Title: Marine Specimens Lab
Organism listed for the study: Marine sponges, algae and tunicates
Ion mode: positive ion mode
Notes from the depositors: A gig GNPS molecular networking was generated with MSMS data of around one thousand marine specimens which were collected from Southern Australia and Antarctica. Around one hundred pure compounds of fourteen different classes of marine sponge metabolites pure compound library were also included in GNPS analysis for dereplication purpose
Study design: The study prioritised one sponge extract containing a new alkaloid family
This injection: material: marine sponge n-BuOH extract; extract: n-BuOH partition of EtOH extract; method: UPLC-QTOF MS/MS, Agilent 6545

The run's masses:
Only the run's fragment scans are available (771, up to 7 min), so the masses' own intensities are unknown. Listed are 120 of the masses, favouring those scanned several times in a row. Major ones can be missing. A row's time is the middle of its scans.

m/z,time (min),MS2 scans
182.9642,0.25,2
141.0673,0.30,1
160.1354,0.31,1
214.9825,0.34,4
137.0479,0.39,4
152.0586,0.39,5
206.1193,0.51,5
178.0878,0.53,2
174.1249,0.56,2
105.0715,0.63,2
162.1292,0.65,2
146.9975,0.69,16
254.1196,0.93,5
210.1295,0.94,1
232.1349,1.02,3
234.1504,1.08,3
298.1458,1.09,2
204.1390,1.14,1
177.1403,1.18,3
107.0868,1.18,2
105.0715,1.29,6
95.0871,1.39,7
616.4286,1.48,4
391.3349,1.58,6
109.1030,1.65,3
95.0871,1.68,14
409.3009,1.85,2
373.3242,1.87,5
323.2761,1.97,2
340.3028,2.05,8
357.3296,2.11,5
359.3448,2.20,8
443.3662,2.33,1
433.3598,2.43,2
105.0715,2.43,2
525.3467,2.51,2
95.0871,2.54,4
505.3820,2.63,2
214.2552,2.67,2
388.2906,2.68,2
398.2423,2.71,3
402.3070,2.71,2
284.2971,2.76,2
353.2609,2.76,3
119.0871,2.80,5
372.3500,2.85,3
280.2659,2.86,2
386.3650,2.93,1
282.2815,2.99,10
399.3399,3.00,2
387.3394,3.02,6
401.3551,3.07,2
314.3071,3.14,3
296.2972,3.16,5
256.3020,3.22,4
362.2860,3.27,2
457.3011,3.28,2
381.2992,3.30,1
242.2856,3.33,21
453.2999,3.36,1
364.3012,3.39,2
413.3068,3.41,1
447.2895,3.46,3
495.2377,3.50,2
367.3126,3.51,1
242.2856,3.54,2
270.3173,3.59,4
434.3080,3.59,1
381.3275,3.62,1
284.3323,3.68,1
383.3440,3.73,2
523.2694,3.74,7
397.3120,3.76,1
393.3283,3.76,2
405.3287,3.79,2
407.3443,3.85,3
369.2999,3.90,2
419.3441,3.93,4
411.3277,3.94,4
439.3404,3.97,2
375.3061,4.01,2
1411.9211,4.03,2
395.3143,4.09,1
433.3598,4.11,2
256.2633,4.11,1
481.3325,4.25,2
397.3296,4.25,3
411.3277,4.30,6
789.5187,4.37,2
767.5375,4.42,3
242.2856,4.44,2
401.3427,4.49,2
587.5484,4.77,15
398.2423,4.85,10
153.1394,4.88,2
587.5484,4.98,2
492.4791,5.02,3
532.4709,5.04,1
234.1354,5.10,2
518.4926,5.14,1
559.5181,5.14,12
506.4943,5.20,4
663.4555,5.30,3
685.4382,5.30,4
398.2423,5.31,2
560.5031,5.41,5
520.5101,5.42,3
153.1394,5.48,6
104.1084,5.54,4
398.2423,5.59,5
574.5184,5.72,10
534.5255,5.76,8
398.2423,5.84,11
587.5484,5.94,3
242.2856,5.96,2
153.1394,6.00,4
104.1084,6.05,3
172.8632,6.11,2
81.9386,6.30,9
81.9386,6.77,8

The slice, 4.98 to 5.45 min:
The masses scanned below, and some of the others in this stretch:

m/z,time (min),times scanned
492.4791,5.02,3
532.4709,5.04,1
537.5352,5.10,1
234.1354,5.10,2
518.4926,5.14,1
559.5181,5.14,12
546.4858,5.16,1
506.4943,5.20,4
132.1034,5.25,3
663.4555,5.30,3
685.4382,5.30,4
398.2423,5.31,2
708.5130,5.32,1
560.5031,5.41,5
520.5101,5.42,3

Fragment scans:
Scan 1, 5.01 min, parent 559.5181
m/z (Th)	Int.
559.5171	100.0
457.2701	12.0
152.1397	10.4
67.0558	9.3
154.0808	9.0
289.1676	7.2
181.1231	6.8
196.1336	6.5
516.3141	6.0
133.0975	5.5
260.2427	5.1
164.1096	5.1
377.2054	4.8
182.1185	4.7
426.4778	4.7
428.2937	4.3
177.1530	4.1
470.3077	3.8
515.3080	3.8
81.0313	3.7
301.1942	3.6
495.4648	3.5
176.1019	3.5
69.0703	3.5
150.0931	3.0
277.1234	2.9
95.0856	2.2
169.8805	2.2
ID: Fragments with one fitting formula: 95.0856 C7H11+, 69.0703 C5H9+. No formula scored well. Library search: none.

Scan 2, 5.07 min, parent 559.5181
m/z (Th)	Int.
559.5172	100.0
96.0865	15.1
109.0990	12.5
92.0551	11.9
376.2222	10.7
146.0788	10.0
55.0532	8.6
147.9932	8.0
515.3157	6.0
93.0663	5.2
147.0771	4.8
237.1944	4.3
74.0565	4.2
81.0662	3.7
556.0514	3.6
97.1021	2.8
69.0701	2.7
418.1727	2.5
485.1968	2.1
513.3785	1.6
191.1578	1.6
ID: Tentative composition C36H67N2O2+. Another ion of the same compound would help confirm this.

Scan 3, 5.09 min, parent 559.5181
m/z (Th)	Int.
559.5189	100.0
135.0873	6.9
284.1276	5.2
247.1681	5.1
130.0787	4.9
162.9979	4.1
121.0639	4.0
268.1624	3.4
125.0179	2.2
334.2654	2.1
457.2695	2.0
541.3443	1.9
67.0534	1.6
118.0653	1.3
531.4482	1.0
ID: Tentative composition C36H67N2O2+. Another ion of the same compound would help confirm this.

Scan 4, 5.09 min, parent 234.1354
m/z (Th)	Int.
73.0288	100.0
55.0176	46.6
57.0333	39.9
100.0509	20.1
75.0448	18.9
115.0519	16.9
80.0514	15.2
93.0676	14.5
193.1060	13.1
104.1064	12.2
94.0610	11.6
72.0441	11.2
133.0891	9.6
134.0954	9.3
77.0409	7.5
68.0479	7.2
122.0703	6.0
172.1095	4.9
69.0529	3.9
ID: Fragments with one fitting formula: 104.1064 C5H14NO+, 75.0448 C3H7O2+, 73.0288 C3H5O2+, 72.0441 C3H6NO+, 57.0333 C3H5O+, 55.0176 C3H3O+. No formula scored well. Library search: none.

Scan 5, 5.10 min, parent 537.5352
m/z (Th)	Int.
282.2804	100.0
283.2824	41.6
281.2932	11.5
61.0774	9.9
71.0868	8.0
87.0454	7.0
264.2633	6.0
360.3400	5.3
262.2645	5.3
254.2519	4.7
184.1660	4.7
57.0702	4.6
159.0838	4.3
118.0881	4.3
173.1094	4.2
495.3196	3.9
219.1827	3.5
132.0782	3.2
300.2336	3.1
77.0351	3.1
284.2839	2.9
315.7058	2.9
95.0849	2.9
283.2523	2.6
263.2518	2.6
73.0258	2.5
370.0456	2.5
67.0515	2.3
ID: [M+H]+ of C34H68N2O2; a weak lead is N-[2-(hexadecanoylamino)ethyl]hexadecanamide, CCCCCCCCCCCCCCCC(=O)NCCNC(=O)CCCCCCCCCCCCCCC or something close to it. This scan alone may not settle the call. (p = 0.70).
Peak assignments:
- 282.2804 C18H36NO+
- 281.2932 C18H37N2+
- 87.0454 C4H7O2+
- 71.0868 C5H11+
- 61.0774 C2H9N2+
- 57.0702 C4H9+

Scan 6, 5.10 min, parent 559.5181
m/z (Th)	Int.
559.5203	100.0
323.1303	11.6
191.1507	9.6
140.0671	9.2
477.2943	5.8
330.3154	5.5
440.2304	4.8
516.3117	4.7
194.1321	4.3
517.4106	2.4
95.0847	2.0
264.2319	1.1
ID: Comes out with scan 5, and the two masses fit one molecule, C34H68N2O2, as [M+H]+ there and [M+Na]+ here. Going by this scan only: Tentative composition C36H67N2O2+. Another ion of the same compound would help confirm this.

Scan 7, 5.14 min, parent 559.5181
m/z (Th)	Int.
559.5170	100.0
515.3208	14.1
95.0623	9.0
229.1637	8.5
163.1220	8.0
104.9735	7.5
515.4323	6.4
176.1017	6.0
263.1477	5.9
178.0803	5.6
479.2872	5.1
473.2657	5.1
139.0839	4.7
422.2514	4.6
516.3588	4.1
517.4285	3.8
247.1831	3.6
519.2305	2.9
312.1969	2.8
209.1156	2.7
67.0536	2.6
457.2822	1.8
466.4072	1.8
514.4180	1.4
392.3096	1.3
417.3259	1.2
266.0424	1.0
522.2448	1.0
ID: Elutes with scan 5, and the two masses fit one molecule, C34H68N2O2, as [M+H]+ there and [M+Na]+ here. Without that clue: Tentative composition C36H67N2O2+. Another ion of the same compound would help confirm this.

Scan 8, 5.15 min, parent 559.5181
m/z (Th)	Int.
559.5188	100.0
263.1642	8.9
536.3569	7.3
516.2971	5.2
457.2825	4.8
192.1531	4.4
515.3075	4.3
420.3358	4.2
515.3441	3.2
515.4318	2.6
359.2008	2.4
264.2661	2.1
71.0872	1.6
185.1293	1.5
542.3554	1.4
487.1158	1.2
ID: Comes out with scan 5, and together they fit one molecule, C34H68N2O2, as [M+H]+ there and [M+Na]+ here. The ion is then C34H68N2NaO2+.

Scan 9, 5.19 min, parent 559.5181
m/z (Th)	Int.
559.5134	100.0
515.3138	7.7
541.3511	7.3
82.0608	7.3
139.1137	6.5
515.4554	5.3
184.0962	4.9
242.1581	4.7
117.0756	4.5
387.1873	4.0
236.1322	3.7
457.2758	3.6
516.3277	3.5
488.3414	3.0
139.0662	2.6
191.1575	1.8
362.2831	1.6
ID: Comes out with scan 5, and the two masses fit one molecule, C34H68N2O2, as [M+H]+ there and [M+Na]+ here. Without that clue: Tentative composition C36H67N2O2+. Another ion of the same compound would help confirm this.

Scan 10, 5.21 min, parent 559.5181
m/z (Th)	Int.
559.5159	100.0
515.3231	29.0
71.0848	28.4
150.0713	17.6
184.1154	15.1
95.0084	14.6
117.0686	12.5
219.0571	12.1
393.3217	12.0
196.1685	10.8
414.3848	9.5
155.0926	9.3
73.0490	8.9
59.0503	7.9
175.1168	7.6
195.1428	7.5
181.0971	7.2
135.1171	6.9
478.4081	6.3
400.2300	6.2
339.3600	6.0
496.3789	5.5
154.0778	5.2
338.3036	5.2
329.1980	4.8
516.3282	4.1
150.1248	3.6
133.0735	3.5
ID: Appears at about the same time as scan 5, and together they fit one molecule, C34H68N2O2, as [M+H]+ there and [M+Na]+ here. Without that clue: Tentative composition C36H67N2O2+. Another ion of the same compound would help confirm this.

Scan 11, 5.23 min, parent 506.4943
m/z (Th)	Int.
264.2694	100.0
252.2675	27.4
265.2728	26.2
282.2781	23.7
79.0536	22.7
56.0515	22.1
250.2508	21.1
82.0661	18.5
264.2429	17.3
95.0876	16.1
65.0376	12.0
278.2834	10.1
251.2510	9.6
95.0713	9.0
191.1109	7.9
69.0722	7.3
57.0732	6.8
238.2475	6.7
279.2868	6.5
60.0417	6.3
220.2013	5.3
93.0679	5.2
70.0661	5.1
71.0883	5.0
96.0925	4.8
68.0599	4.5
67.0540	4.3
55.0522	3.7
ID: [M+H-H2O]+ of Cer 18:1;O2/15:0, C33H65NO3 (rule-based lipid annotation). Double-bond positions are not determined.
Peak assignments:
- 282.2781 C18H36NO+
- 278.2834 C19H36N+
- 264.2694 C18H34N+
- 252.2675 C17H34N+
- 250.2508 C17H32N+
- 82.0661 C5H8N+
- 79.0536 C6H7+
- 70.0661 C4H8N+
- 67.0540 C5H7+
- 65.0376 C5H5+

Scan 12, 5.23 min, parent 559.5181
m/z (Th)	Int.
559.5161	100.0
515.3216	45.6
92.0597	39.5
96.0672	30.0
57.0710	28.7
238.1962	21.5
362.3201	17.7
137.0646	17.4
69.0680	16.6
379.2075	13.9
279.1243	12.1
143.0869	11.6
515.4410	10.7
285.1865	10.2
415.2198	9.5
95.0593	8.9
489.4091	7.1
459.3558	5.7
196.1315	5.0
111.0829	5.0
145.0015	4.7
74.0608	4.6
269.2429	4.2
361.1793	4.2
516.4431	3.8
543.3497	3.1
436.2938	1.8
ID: Elutes with scan 5, and the two masses fit one molecule, C34H68N2O2, as [M+H]+ there and [M+Na]+ here. That would make the ion C34H68N2NaO2+.

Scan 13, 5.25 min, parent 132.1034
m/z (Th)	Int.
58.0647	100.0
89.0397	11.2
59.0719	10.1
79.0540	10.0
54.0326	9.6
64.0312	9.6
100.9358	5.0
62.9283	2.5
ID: Fragments with one fitting formula: 58.0647 C3H8N+. No formula scored well. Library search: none.

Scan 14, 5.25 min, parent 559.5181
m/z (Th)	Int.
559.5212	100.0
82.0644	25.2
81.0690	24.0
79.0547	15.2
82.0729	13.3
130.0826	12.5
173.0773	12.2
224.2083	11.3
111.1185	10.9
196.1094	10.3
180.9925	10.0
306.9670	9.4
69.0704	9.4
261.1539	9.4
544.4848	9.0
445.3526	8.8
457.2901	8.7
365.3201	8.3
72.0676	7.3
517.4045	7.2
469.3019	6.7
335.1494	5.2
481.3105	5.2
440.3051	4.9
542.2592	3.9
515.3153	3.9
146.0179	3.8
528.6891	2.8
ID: Elutes with scan 5, and the two masses fit one molecule, C34H68N2O2, as [M+H]+ there and [M+Na]+ here. Going by this scan only: Fragments with one fitting formula: 79.0547 C6H7+, 69.0704 C5H9+. No formula scored well. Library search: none.

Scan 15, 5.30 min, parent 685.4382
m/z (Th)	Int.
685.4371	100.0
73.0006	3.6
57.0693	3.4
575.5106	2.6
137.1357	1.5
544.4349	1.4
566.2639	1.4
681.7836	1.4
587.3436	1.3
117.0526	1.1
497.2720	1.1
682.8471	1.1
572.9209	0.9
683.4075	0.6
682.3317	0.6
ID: Tentative composition C42H63NaO4P+. Another ion of the same compound would help confirm this.

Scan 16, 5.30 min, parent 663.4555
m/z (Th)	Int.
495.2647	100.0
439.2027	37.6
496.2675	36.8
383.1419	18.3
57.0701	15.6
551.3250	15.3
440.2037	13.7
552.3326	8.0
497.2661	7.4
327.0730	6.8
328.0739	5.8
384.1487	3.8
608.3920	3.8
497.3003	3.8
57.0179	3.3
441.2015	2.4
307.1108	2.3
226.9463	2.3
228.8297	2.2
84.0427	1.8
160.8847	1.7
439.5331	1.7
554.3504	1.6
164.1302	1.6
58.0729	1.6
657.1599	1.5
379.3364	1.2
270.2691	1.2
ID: Likely Tris(2,4-di-tert-butylphenyl)phosphate, CC(C)(C)c1ccc(OP(=O)(Oc2ccc(C(C)(C)C)cc2C(C)(C)C)Oc2ccc(C(C)(C)C)cc2C(C)(C)C)c(C(C)(C)C)c1 (C42H63O4P, [M+H]+). (p = 0.82). Likely class: Organic phosphoric acids and derivatives.
Peak assignments:
- 551.3250 C34H48O4P+
- 495.2647 C30H40O4P+
- 439.2027 C26H32O4P+
- 383.1419 C22H24O4P+
- 57.0701 C4H9+
Ranked candidates for C42H63O4P [M+H]+:
- Tris(2,4-di-tert-butylphenyl)phosphate, CC(C)(C)c1ccc(OP(=O)(Oc2ccc(C(C)(C)C)cc2C(C)(C)C)Oc2ccc(C(C)(C)C)cc2C(C)(C)C)c(C(C)(C)C)c1, p=0.82
- other, p=0.18

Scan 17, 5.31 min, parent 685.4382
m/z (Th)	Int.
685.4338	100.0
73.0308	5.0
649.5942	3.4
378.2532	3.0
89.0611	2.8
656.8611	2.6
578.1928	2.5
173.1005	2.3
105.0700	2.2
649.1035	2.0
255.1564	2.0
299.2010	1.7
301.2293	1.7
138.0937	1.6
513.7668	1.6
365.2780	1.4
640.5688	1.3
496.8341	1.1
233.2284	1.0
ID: Comes out with scan 16, and together they fit one molecule, C42H63O4P, as [M+H]+ there and [M+Na]+ here. The ion is then C42H63NaO4P+.

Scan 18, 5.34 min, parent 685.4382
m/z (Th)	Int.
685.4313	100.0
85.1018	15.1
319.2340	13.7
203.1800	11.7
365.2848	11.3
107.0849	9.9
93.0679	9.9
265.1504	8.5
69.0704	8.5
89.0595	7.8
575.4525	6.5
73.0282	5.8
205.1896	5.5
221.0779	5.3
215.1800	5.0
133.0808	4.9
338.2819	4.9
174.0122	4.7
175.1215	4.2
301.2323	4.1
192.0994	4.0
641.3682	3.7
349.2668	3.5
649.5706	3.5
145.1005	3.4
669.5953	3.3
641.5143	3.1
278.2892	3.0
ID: Elutes with scan 16, and together they fit one molecule, C42H63O4P, as [M+H]+ there and [M+Na]+ here. So this ion is probably C42H63NaO4P+.

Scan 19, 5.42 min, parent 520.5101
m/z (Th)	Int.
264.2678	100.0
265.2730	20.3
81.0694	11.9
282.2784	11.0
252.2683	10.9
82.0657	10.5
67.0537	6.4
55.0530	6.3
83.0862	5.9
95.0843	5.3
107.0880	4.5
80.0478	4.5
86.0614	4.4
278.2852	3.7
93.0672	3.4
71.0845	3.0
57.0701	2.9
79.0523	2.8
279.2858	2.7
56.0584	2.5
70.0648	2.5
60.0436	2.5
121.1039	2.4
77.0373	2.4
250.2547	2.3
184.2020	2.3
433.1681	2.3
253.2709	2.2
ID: Lipid: Cer 18:1;O2/16:0 (C34H67NO3, [M+H-H2O]+).
Peak assignments:
- 282.2784 C18H36NO+
- 264.2678 C18H34N+
- 252.2683 C17H34N+
- 95.0843 C7H11+
- 86.0614 C4H8NO+
- 83.0862 C6H11+
- 82.0657 C5H8N+
- 81.0694 C6H9+
- 67.0537 C5H7+
- 55.0530 C4H7+

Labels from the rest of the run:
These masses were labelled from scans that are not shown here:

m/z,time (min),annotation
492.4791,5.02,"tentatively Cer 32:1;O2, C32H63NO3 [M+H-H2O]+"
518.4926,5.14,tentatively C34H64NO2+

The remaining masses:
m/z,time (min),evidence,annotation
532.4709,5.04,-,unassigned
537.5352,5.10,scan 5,"tentatively N-[2-(hexadecanoylamino)ethyl]hexadecanamide or an isomer, C34H68N2O2 [M+H]+, usually a lab contaminant"
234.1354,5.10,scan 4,unassigned
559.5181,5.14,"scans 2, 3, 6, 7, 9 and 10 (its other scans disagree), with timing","tentatively C36H67N2O2+, though it may just be [M+Na]+ of the molecule that gives 537.5352 (tentatively N-[2-(hexadecanoylamino)ethyl]hexadecanamide or an isomer), usually a lab contaminant"
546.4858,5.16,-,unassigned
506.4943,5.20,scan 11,"Cer 18:1;O2/15:0, C33H65NO3 [M+H-H2O]+"
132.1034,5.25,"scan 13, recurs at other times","unassigned (perhaps background, or a peak's tail)"
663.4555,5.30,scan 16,"likely Tris(2,4-di-tert-butylphenyl)phosphate, C42H63O4P [M+H]+, usually a lab contaminant"
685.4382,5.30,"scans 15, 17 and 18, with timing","probably [M+Na]+ of the molecule that gives 663.4555 (likely Tris(2,4-di-tert-butylphenyl)phosphate), usually a lab contaminant"
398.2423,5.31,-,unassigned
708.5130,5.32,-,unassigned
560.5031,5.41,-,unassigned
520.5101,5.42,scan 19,"Cer 18:1;O2/16:0, C34H67NO3 [M+H-H2O]+"

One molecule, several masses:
- At 5.30 min, 2 masses probably come from one molecule, likely Tris(2,4-di-tert-butylphenyl)phosphate (C42H63O4P), usually a lab contaminant: 663.4555 [M+H]+ and 685.4382 [M+Na]+.